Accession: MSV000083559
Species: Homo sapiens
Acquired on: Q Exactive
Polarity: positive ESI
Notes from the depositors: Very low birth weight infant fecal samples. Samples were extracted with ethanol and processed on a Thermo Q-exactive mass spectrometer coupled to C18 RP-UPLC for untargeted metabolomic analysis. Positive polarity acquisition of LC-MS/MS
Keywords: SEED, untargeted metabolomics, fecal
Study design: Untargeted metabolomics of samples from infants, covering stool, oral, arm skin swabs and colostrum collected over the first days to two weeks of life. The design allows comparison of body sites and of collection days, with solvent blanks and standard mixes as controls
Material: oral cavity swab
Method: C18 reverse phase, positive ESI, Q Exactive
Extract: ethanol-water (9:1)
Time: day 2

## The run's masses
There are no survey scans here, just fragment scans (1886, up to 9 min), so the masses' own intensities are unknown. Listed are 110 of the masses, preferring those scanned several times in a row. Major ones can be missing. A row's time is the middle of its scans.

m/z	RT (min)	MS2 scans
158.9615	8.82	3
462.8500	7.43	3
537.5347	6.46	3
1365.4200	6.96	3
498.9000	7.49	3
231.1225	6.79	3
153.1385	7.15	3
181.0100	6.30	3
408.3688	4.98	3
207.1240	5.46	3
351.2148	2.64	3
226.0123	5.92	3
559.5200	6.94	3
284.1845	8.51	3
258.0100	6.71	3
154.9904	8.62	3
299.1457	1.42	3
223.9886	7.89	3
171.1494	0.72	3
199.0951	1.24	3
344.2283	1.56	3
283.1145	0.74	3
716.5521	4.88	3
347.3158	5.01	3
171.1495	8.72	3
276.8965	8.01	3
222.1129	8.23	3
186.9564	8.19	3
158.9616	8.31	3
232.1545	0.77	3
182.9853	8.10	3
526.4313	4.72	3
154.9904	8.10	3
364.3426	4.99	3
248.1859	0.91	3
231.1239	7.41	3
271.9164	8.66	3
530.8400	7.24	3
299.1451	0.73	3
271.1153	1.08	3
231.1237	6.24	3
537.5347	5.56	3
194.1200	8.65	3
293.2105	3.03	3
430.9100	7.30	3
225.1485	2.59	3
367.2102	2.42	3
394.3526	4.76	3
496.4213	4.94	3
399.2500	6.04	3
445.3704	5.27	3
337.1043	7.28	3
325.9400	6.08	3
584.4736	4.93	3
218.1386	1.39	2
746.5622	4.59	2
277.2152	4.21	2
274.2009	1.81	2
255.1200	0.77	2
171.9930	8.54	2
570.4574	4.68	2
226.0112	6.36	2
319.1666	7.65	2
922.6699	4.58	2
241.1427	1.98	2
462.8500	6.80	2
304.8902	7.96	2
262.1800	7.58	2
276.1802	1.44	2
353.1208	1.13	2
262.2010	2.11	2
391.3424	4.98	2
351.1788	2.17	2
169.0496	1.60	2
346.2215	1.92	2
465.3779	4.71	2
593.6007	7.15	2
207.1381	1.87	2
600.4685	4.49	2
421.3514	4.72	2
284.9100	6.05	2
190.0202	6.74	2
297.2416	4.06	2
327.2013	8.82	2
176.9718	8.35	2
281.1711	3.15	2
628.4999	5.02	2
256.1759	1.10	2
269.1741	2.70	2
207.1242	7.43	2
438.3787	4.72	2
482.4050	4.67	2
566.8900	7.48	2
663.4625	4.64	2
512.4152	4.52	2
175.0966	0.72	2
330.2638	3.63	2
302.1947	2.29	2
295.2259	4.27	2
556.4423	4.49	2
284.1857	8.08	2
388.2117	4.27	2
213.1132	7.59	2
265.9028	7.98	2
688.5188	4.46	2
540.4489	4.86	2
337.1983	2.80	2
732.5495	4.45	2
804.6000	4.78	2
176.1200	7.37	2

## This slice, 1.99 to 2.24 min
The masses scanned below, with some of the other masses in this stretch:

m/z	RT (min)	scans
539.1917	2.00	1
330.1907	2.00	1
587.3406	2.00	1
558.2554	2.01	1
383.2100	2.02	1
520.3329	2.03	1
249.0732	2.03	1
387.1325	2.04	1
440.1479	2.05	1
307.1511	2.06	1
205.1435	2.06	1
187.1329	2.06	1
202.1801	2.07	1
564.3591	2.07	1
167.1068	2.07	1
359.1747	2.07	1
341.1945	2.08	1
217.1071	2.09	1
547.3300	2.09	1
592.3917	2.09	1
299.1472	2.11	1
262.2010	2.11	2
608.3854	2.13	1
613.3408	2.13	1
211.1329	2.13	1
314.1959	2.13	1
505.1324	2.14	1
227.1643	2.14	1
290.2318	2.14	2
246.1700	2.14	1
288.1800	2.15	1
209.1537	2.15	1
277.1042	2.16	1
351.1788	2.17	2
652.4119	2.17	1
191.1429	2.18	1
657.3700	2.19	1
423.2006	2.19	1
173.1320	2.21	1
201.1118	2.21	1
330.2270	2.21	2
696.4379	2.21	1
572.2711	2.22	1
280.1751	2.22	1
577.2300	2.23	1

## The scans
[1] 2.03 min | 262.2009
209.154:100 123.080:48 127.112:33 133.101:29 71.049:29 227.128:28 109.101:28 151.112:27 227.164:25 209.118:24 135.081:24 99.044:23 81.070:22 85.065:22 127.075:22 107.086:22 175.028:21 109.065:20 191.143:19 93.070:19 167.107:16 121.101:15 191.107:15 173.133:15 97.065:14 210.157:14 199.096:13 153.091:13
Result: Likely formula C13H24O4 ([M+NH4]+, ion C13H28NO4+).
Peak formulas, by exact mass:
- 71.049 C4H7O+ (loss of C9H21NO3)
- 81.070 C6H9+
- 85.065 C5H9O+ (loss of C8H19NO3)
- 93.070 C7H9+
- 97.065 C6H9O+
- 99.044 C5H7O2+
- 107.086 C8H11+
- 109.065 C7H9O+
- 109.101 C8H13+
- 121.101 C9H13+
- 123.080 C8H11O+
- 127.075 C7H11O2+
- 127.112 C8H15O+ (loss of C5H13NO3)
- 133.101 C10H13+
- 135.081 C9H11O+
- 151.112 C10H15O+
- 167.107 C10H15O2+
- 173.133 C13H17+
- 191.143 C13H19O+
- 209.154 C13H21O2+ (loss of 2 H2O + NH3)
- 227.164 C13H23O3+ (loss of H2O + NH3)

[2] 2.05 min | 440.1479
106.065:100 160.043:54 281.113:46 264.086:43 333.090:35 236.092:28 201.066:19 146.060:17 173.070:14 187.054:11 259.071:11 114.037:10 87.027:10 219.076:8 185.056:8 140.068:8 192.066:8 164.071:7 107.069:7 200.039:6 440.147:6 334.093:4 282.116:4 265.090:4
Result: Likely formula C19H25N3O7S ([M+H]+, ion C19H26N3O7S+).
Peak formulas, by exact mass:
- 87.027 C4H7S+
- 106.065 C7H8N+
- 114.037 C5H8NS+
- 146.060 C9H8NO+
- 160.043 C6H10NO2S+
- 164.071 C9H10NO2+
- 173.070 C10H9N2O+
- 185.056 C7H9N2O4+
- 192.066 C10H10NO3+
- 200.039 C8H10NO3S+
- 201.066 C11H9N2O2+
- 219.076 C11H11N2O3+
- 236.092 C12H14NO4+
- 259.071 C13H11N2O4+ (loss of C6H15NO3S)
- 264.086 C13H14NO5+ (loss of C6H12N2O2S)
- 333.090 C16H17N2O4S+ (loss of C3H9NO3)
- 440.147 C19H26N3O7S+ (precursor)

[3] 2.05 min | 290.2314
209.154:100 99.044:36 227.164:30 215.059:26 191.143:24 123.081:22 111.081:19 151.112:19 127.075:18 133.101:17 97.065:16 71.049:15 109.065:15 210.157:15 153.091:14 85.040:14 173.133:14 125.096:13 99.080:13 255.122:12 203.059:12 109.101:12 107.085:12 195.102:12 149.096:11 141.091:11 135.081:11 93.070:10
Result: Likely formula C15H28O4 ([M+NH4]+, ion C15H32NO4+).
Peak formulas, by exact mass:
- 71.049 C4H7O+
- 93.070 C7H9+
- 97.065 C6H9O+
- 99.044 C5H7O2+
- 99.080 C6H11O+ (loss of C9H21NO3)
- 107.085 C8H11+
- 109.065 C7H9O+
- 109.101 C8H13+
- 111.081 C7H11O+
- 123.081 C8H11O+
- 125.096 C8H13O+
- 127.075 C7H11O2+
- 133.101 C10H13+
- 135.081 C9H11O+
- 141.091 C8H13O2+
- 149.096 C10H13O+
- 151.112 C10H15O+
- 153.091 C9H13O2+
- 173.133 C13H17+
- 191.143 C13H19O+
- 209.154 C13H21O2+
- 227.164 C13H23O3+

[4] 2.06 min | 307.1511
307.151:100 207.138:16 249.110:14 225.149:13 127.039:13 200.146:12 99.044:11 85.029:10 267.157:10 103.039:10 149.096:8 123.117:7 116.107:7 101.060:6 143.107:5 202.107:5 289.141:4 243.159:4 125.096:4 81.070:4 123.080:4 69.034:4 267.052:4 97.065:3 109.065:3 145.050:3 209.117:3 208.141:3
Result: Likely formula C15H24O5 ([M+Na]+, ion C15H24NaO5+).
Peak formulas, by exact mass:
- 69.034 C4H5O+
- 81.070 C6H9+
- 85.029 C4H5O2+
- 97.065 C6H9O+
- 99.044 C5H7O2+
- 101.060 C5H9O2+
- 103.039 C4H7O3+
- 109.065 C7H9O+ (loss of C8H15NaO4)
- 123.080 C8H11O+ (loss of C7H13NaO4)
- 123.117 C9H15+ (loss of C6H9NaO5)
- 125.096 C8H13O+ (loss of C7H11NaO4)
- 127.039 C6H7O3+ (loss of C9H17NaO2)
- 143.107 C8H15O2+ (loss of C7H9NaO3)
- 145.050 C6H9O4+ (loss of C9H15NaO)
- 149.096 C10H13O+ (loss of C5H11NaO4)
- 207.138 C13H19O2+ (loss of C2H5NaO3)
- 209.117 C12H17O3+ (loss of C3H7NaO2)
- 225.149 C13H21O3+ (loss of C2H3NaO2)
- 243.159 C13H23O4+ (loss of C2HNaO)
- 249.110 C12H18NaO4+ (loss of C3H6O)
- 289.141 C15H22NaO4+ (loss of H2O)
- 307.151 C15H24NaO5+ (precursor)
Structure candidates for C15H24O5 [M+Na]+, most likely first:
- Dihydroartemisinin, CC1CCC2C(C)C(O)OC3OC4(C)CCC1C32OO4 8%
- CC(C=O)C1CCC(C)C2CCC(C)(O)OOC12C=O 4%
- not listed 88%

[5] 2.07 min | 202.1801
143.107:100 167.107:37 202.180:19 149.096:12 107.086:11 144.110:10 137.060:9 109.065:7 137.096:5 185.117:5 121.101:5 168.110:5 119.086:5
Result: [M]+ of C11H24NO2, probably Hexanoylcholine, CCCCCC(=O)OCC[N+](C)(C)C. Class: Organonitrogen compounds.
Peak formulas, by exact mass:
- 107.086 C8H11+
- 109.065 C7H9O+
- 121.101 C9H13+
- 143.107 C8H15O2+ (piece *CCOC(=O)CCCCC)
- 202.180 C11H24NO2+ (precursor)
Structure candidates for C11H24NO2 [M]+, most likely first:
- Hexanoylcholine, CCCCCC(=O)OCC[N+](C)(C)C 70%
- not listed 30%

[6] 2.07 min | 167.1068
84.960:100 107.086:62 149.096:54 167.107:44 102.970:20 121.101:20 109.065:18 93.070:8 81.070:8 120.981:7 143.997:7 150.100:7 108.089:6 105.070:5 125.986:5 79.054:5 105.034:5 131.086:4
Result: The ion is C10H15O2+.
Peak formulas, by exact mass:
- 79.054 C6H7+ (loss of C4H8O2)
- 81.070 C6H9+ (loss of C4H6O2)
- 93.070 C7H9+ (loss of C3H6O2)
- 105.034 C7H5O+
- 105.070 C8H9+ (loss of C2H6O2)
- 107.086 C8H11+ (loss of C2H4O2)
- 109.065 C7H9O+ (loss of C3H6O)
- 121.101 C9H13+ (loss of CH2O2)
- 131.086 C10H11+ (loss of 2 H2O)
- 149.096 C10H13O+ (loss of H2O)
- 167.107 C10H15O2+ (precursor)

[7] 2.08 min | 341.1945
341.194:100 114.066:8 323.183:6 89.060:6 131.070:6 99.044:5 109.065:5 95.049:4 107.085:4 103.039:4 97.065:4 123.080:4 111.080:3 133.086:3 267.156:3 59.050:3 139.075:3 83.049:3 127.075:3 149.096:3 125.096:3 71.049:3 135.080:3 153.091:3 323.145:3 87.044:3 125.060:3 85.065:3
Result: The ion is C18H29O6+. A better scan would help confirm this.
Peak formulas, by exact mass:
- 59.050 C3H7O+
- 71.049 C4H7O+
- 83.049 C5H7O+
- 85.065 C5H9O+
- 87.044 C4H7O2+
- 89.060 C4H9O2+
- 95.049 C6H7O+
- 97.065 C6H9O+
- 99.044 C5H7O2+
- 103.039 C4H7O3+
- 107.085 C8H11+
- 109.065 C7H9O+
- 111.080 C7H11O+
- 123.080 C8H11O+
- 125.060 C7H9O2+
- 125.096 C8H13O+
- 127.075 C7H11O2+
- 131.070 C6H11O3+
- 133.086 C6H13O3+
- 135.080 C9H11O+
- 139.075 C8H11O2+
- 149.096 C10H13O+ (loss of C8H16O5)
- 153.091 C9H13O2+ (loss of C9H16O4)
- 323.183 C18H27O5+ (loss of H2O)
- 341.194 C18H29O6+ (precursor)

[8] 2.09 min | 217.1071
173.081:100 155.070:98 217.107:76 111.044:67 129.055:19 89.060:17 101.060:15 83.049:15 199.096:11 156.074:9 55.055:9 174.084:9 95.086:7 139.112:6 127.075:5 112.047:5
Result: [M+H]+ of C10H16O5; best candidate, uncertain: Lactone G (AA-DEG), O=C1CCCCC(=O)OCCOCCO1.
Peak formulas, by exact mass:
- 55.055 C4H7+ (loss of C6H10O5)
- 83.049 C5H7O+ (loss of C5H10O4)
- 89.060 C4H9O2+ (loss of C6H8O3)
- 95.086 C7H11+ (loss of C3H6O5)
- 101.060 C5H9O2+ (loss of C5H8O3)
- 111.044 C6H7O2+ (loss of C4H10O3)
- 127.075 C7H11O2+ (loss of C3H6O3)
- 129.055 C6H9O3+ (loss of C4H8O2)
- 139.112 C9H15O+ (loss of CH2O4)
- 155.070 C8H11O3+ (loss of C2H6O2)
- 173.081 C8H13O4+ (loss of C2H4O)
- 199.096 C10H15O4+ (loss of H2O)
- 217.107 C10H17O5+ (precursor)
Structure candidates for C10H16O5 [M+H]+, most likely first:
- Lactone G (AA-DEG), O=C1CCCCC(=O)OCCOCCO1 62%
- not listed 38%

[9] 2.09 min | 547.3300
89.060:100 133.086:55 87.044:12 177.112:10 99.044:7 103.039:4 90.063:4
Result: [M+H]+ of C24H50O13, probably dodecaethylene glycol, OCCOCCOCCOCCOCCOCCOCCOCCOCCOCCOCCOCCO. Class: Organooxygen compounds.
Peak formulas, by exact mass:
- 87.044 C4H7O2+
- 89.060 C4H9O2+ (piece *CCOCCO)
- 99.044 C5H7O2+
- 103.039 C4H7O3+
- 133.086 C6H13O3+ (piece *CCOCCOCCO)
- 177.112 C8H17O4+ (piece *CCOCCOCCOCCO)
Structure candidates for C24H50O13 [M+H]+, most likely first:
- dodecaethylene glycol, OCCOCCOCCOCCOCCOCCOCCOCCOCCOCCOCCOCCO 84%
- not listed 16%

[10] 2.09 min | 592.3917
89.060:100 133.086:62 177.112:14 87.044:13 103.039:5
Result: Likely formula C26H54O13 ([M+NH4]+, ion C26H58NO13+). Class: Organooxygen compounds.
Peak formulas, by exact mass:
- 87.044 C4H7O2+
- 89.060 C4H9O2+
- 103.039 C4H7O3+
- 133.086 C6H13O3+
- 177.112 C8H17O4+
Structure candidates for C26H54O13 [M+NH4]+, most likely first:
- CCOCCOCCOCCOCCOCCOCCOCCOCCOCCOCCOCCOCCO 43%
- OCCOCCOCCOCCOCCOCCCCOCCOCCOCCOCCOCCOCCO 5%
- not listed 52%

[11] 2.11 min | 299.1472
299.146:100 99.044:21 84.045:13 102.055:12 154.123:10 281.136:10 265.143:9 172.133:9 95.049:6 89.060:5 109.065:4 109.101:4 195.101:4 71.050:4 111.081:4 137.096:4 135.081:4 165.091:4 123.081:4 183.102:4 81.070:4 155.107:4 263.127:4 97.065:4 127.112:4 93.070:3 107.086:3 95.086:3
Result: Neutral losses: H2O to 281.136, 2 H2O to 263.127, C6H10O5 to 137.096. Low-mass fragments fit 109.101 C8H13+, 107.086 C8H11+, 102.055 C4H8NO2+, 95.086 C7H11+, 93.070 C7H9+, 89.060 C4H9O2+, 84.045 C4H6NO+, 81.070 C6H9+. Commonly read as 89.060 (polyethylene glycol unit), 84.045 (glutamate or glutamine fragment), though other structures fit. Ranked ion formulas (unconfirmed): C14H20N4NaO2+, score 0.10. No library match.

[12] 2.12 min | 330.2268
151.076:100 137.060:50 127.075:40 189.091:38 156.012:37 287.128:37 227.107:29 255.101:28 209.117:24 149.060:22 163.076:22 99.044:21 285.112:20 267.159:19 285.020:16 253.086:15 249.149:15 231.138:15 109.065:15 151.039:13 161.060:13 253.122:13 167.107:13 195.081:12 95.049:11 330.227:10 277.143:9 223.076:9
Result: Likely formula C17H28O5 ([M+NH4]+, ion C17H32NO5+).
Peak formulas, by exact mass:
- 95.049 C6H7O+
- 99.044 C5H7O2+
- 109.065 C7H9O+
- 127.075 C7H11O2+
- 137.060 C8H9O2+
- 149.060 C9H9O2+
- 151.039 C8H7O3+
- 151.076 C9H11O2+
- 161.060 C10H9O2+
- 163.076 C10H11O2+
- 167.107 C10H15O2+ (loss of C7H17NO3)
- 231.138 C15H19O2+
- 249.149 C15H21O3+
- 267.159 C15H23O4+
- 330.227 C17H32NO5+ (precursor)

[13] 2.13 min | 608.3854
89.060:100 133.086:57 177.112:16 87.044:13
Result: Level 3: C26H54O14 | [M+NH4]+ | HO-PEG13-OH or isomer | OCCOCCOCCOCCOCCOCCOCCOCCOCCOCCOCCOCCOCCO.
Peak formulas, by exact mass:
- 87.044 C4H7O2+
- 89.060 C4H9O2+
- 133.086 C6H13O3+
- 177.112 C8H17O4+

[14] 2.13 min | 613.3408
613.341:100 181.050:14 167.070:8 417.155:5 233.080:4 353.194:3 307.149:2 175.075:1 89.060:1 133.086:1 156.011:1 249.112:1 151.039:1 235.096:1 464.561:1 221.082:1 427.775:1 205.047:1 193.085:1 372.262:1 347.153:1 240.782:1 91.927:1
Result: Appears at about the same time as scan 13, and together they fit one molecule, C26H54O14, as [M+NH4]+ there and [M+Na]+ here. [M+Na]+ of C26H54O14; best candidate, uncertain: HO-PEG13-OH, OCCOCCOCCOCCOCCOCCOCCOCCOCCOCCOCCOCCOCCO. This ion alone may not settle the call.
Peak formulas, by exact mass:
- 89.060 C4H9O2+
- 133.086 C6H13O3+
- 151.039 C8H7O3+
- 167.070 C9H11O3+
- 175.075 C11H11O2+
- 181.050 C9H9O4+
- 221.082 C12H13O4+
- 233.080 C13H13O4+
- 347.153 C12H27O11+
- 613.341 C26H54NaO14+ (precursor)

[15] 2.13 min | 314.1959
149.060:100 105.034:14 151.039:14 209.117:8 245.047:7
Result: Ion formula probably C16H28NO5+.
Peak formulas, by exact mass:
- 105.034 C7H5O+
- 149.060 C9H9O2+
- 151.039 C8H7O3+
- 209.117 C12H17O3+ (loss of C4H11NO2)
Structure candidates for C16H24O5 [M+NH4]+, most likely first:
- 2-[2-(2-propan-2-yloxyethoxy)ethoxy]ethyl benzoate, CC(C)OCCOCCOCCOC(=O)c1ccccc1 8%
- 2-[2-(2-propoxyethoxy)ethoxy]ethyl benzoate, CCCOCCOCCOCCOC(=O)c1ccccc1 (in silico) 3%
- not listed 89%

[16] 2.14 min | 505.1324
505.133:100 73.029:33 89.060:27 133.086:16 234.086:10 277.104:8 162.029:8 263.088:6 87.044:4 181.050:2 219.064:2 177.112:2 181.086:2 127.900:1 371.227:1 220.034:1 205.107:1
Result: [M+Na]+ of C22H26O12; a weak lead is 4-Hydroxy-2-methoxyphenol 1-O-(6-O-syringoyl)glucoside, COc1cc(O)ccc1OC1OC(COC(=O)c2cc(OC)c(O)c(OC)c2)C(O)C(O)C1O or something close to it. Class: Tannins.
Peak formulas, by exact mass:
- 73.029 C3H5O2+
- 87.044 C4H7O2+
- 89.060 C4H9O2+
- 133.086 C6H13O3+
- 162.029 C7H7NaO3+•
- 177.112 C8H17O4+
- 181.050 C9H9O4+
- 181.086 C10H13O3+
- 205.107 C9H17O5+
- 234.086 C11H15NaO4+•
- 263.088 C12H16NaO5+
- 277.104 C13H18NaO5+
- 505.133 C22H26NaO12+ (precursor)
Structure candidates for C22H26O12 [M+Na]+, most likely first:
- 4-Hydroxy-2-methoxyphenol 1-O-(6-O-syringoyl)glucoside, COc1cc(O)ccc1OC1OC(COC(=O)c2cc(OC)c(O)c(OC)c2)C(O)C(O)C1O 18%
- COc1cc(OC2OC(COC(=O)c3cc(OC)c(O)c(OC)c3)C(O)C(O)C2O)ccc1O 12%
- not listed 70%

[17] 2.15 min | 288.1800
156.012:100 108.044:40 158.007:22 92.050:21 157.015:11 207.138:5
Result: Ion formula probably C14H26NO5+. A better scan would help confirm this.

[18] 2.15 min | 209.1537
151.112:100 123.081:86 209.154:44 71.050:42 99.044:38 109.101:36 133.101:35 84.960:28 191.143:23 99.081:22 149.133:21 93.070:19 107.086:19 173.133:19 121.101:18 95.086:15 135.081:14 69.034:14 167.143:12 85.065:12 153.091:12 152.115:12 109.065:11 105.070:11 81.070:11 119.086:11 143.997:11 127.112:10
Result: Elutes with scan 1, and together they fit one molecule, C13H24O4, as [M+NH4]+ there and [M+H-2H2O]+ here. The ion is then C13H21O2+.
Peak formulas, by exact mass:
- 69.034 C4H5O+ (loss of C9H16O)
- 71.050 C4H7O+ (loss of C9H14O)
- 81.070 C6H9+ (loss of C7H12O2)
- 85.065 C5H9O+ (loss of C8H12O)
- 93.070 C7H9+ (loss of C6H12O2)
- 95.086 C7H11+ (loss of C6H10O2)
- 99.044 C5H7O2+ (loss of C8H14)
- 99.081 C6H11O+ (loss of C7H10O)
- 105.070 C8H9+ (loss of C5H12O2)
- 107.086 C8H11+ (loss of C5H10O2)
- 109.065 C7H9O+ (loss of C6H12O)
- 109.101 C8H13+ (loss of C5H8O2)
- 119.086 C9H11+ (loss of C4H10O2)
- 121.101 C9H13+ (loss of C4H8O2)
- 123.081 C8H11O+ (loss of C5H10O)
- 127.112 C8H15O+ (loss of C5H6O)
- 133.101 C10H13+ (loss of C3H8O2)
- 135.081 C9H11O+ (loss of C4H10O)
- 149.133 C11H17+ (loss of C2H4O2)
- 151.112 C10H15O+ (loss of C3H6O)
- 153.091 C9H13O2+ (loss of C4H8)
- 167.143 C11H19O+ (loss of C2H2O)
- 173.133 C13H17+ (loss of 2 H2O)
- 191.143 C13H19O+ (loss of H2O)
- 209.154 C13H21O2+ (precursor)
Structure candidates for C13H20O2 [M+H]+, most likely first:
- CC(=O)C=CC12OC1(C)CCCC2(C)C 6%
- 3,5,5-trimethyl-4-(3-oxobutyl)cyclohex-2-en-1-one, CC(=O)CCC1C(C)=CC(=O)CC1(C)C 6%
- not listed 88%

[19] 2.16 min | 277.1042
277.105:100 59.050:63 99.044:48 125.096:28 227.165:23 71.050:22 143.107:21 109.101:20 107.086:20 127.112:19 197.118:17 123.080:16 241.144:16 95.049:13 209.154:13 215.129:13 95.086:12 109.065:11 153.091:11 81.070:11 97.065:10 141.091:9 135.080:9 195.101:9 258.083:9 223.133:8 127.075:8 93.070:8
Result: Ion formula probably C13H18NaO5+. This ion alone may not settle the call.
Peak formulas, by exact mass:
- 59.050 C3H7O+
- 71.050 C4H7O+
- 81.070 C6H9+ (loss of C7H9NaO5)
- 93.070 C7H9+ (loss of C6H9NaO5)
- 95.049 C6H7O+ (loss of C7H11NaO4)
- 95.086 C7H11+ (loss of C6H7NaO5)
- 97.065 C6H9O+ (loss of C7H9NaO4)
- 99.044 C5H7O2+ (loss of C8H11NaO3)
- 107.086 C8H11+ (loss of C5H7NaO5)
- 109.065 C7H9O+ (loss of C6H9NaO4)
- 109.101 C8H13+ (loss of C5H5NaO5)
- 123.080 C8H11O+ (loss of C5H7NaO4)
- 125.096 C8H13O+ (loss of C5H5NaO4)
- 127.075 C7H11O2+ (loss of C6H7NaO3)
- 127.112 C8H15O+ (loss of C5H3NaO4)
- 135.080 C9H11O+ (loss of C4H7NaO4)
- 141.091 C8H13O2+ (loss of C5H5NaO3)
- 143.107 C8H15O2+ (loss of C5H3NaO3)
- 153.091 C9H13O2+ (loss of C4H5NaO3)
- 195.101 C11H15O3+ (loss of C2H3NaO2)
- 197.118 C11H17O3+ (loss of C2HNaO2)
- 277.105 C13H18NaO5+ (precursor)

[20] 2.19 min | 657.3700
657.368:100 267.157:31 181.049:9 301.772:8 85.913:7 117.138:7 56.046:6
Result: [M+Na]+ of C28H58O15, probably HO-PEG14-OH, OCCOCCOCCOCCOCCOCCOCCOCCOCCOCCOCCOCCOCCOCCO. A better scan would help confirm this.
Peak formulas, by exact mass:
- 181.049 C9H9O4+
- 657.368 C28H58NaO15+ (precursor)
Structure candidates for C28H58O15 [M+Na]+, most likely first:
- HO-PEG14-OH, OCCOCCOCCOCCOCCOCCOCCOCCOCCOCCOCCOCCOCCOCCO 72%
- not listed 28%

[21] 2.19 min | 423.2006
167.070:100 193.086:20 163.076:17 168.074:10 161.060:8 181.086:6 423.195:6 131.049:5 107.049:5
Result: [M+H]+ of C22H30O8; best candidate, uncertain: 5,5'-Dimethoxysecoisolariciresinol, COc1cc(CC(CO)C(CO)Cc2cc(OC)c(O)c(OC)c2)cc(OC)c1O. Class: Dibenzylbutane lignans.
Peak formulas, by exact mass:
- 107.049 C7H7O+
- 131.049 C9H7O+
- 161.060 C10H9O2+
- 163.076 C10H11O2+
- 167.070 C9H11O3+
- 181.086 C10H13O3+
- 193.086 C11H13O3+
Structure candidates for C22H30O8 [M+H]+, most likely first:
- 5,5'-Dimethoxysecoisolariciresinol, COc1cc(CC(CO)C(CO)Cc2cc(OC)c(O)c(OC)c2)cc(OC)c1O 56%
- COc1cc(CC(O)C(O)CC(O)CCc2cc(OC)c(O)c(OC)c2)ccc1O 4%
- not listed 40%

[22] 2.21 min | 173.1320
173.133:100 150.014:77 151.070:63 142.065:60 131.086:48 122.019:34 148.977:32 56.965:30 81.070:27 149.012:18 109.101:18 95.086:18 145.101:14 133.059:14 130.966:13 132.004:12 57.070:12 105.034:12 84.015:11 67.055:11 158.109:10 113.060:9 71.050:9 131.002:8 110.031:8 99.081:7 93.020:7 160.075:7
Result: The ion is C13H17+. A better scan would help confirm this. Much of the strong signal is not assigned to this ion.

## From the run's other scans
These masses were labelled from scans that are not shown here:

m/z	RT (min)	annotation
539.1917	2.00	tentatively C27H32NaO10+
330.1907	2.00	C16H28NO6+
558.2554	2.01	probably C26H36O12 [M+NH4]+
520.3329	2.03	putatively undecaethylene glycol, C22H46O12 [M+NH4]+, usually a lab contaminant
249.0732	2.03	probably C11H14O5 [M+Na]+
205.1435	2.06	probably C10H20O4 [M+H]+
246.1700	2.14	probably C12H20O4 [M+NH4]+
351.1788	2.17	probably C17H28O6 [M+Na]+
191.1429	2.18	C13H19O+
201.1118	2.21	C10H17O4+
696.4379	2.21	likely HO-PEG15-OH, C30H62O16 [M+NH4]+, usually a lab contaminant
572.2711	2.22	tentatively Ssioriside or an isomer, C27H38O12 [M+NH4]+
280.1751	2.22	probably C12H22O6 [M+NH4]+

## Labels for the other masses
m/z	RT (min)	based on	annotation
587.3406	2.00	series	probably a PEG-type polymer or detergent, in a series 44.026 Da apart in neutral mass
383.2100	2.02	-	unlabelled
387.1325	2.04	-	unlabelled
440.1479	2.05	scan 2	probably C19H25N3O7S [M+H]+
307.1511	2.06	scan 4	probably C15H24O5 [M+Na]+
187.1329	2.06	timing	probably [M+H-H2O]+ of the molecule that gives 205.1435 (C10H20O4)
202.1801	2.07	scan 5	likely Hexanoylcholine, C11H24NO2 [M]+
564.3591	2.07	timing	probably [M+NH4]+ of the molecule that gives 547.3300 (likely dodecaethylene glycol), usually a lab contaminant
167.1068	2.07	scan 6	C10H15O2+
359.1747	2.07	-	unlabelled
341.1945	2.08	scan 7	probably C18H29O6+
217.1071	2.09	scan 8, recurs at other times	tentatively Lactone G (AA-DEG), C10H16O5 [M+H]+, usually a lab contaminant (perhaps background, or a peak's tail)
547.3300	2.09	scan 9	likely dodecaethylene glycol, C24H50O13 [M+H]+, usually a lab contaminant
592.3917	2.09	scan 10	probably C26H54O13 [M+NH4]+
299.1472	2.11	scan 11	unlabelled
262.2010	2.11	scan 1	probably C13H24O4 [M+NH4]+
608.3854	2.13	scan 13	tentatively HO-PEG13-OH or an isomer, C26H54O14 [M+NH4]+, usually a lab contaminant
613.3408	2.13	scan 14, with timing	probably [M+Na]+ of the molecule that gives 608.3854 (tentatively HO-PEG13-OH or an isomer), usually a lab contaminant
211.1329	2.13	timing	probably [M+H-H2O]+ of the molecule that gives 246.1700 (C12H20O4)
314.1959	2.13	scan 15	tentatively C16H28NO5+
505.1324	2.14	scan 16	tentatively 4-Hydroxy-2-methoxyphenol 1-O-(6-O-syringoyl)glucoside or an isomer, C22H26O12 [M+Na]+
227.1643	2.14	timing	probably [M+H-H2O]+ of the molecule that gives 262.2010 (C13H24O4)
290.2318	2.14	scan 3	probably C15H28O4 [M+NH4]+
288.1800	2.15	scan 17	tentatively C14H26NO5+
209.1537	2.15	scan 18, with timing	probably [M+H-2H2O]+ of the molecule that gives 262.2010 (C13H24O4)
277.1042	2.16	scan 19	tentatively C13H18NaO5+
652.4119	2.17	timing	probably [M+NH4]+ of the molecule that gives 657.3700 (likely HO-PEG14-OH), usually a lab contaminant
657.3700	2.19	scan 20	likely HO-PEG14-OH, C28H58O15 [M+Na]+, usually a lab contaminant
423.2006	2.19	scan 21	tentatively 5,5'-Dimethoxysecoisolariciresinol, C22H30O8 [M+H]+
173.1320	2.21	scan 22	probably C13H17+ (the spectrum may be mixed)
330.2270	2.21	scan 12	probably C17H28O5 [M+NH4]+
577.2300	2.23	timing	probably [M+Na]+ of the molecule that gives 572.2711 (tentatively Ssioriside or an isomer)

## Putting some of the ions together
- At 2.06 min, 2 masses probably come from one molecule, C10H20O4: 205.1435 [M+H]+ and 187.1329 [M+H-H2O]+.
- At 2.09 min, 2 masses probably come from one molecule, likely dodecaethylene glycol (C24H50O13), usually a lab contaminant: 547.3300 [M+H]+ and 564.3591 [M+NH4]+.
- At 2.11 min, 3 masses probably come from one molecule, C13H24O4: 262.2010 [M+NH4]+, 227.1643 [M+H-H2O]+ and 209.1537 [M+H-2H2O]+.
- At 2.13 min, 2 masses probably come from one molecule, tentatively HO-PEG13-OH or an isomer (C26H54O14), usually a lab contaminant: 608.3854 [M+NH4]+ and 613.3408 [M+Na]+.
- At 2.14 min, 2 masses probably come from one molecule, C12H20O4: 246.1700 [M+NH4]+ and 211.1329 [M+H-H2O]+.
- At 2.19 min, 2 masses probably come from one molecule, likely HO-PEG14-OH (C28H58O15), usually a lab contaminant: 657.3700 [M+Na]+ and 652.4119 [M+NH4]+.
- At 2.22 min, 2 masses probably come from one molecule, tentatively Ssioriside or an isomer (C27H38O12): 572.2711 [M+NH4]+ and 577.2300 [M+Na]+.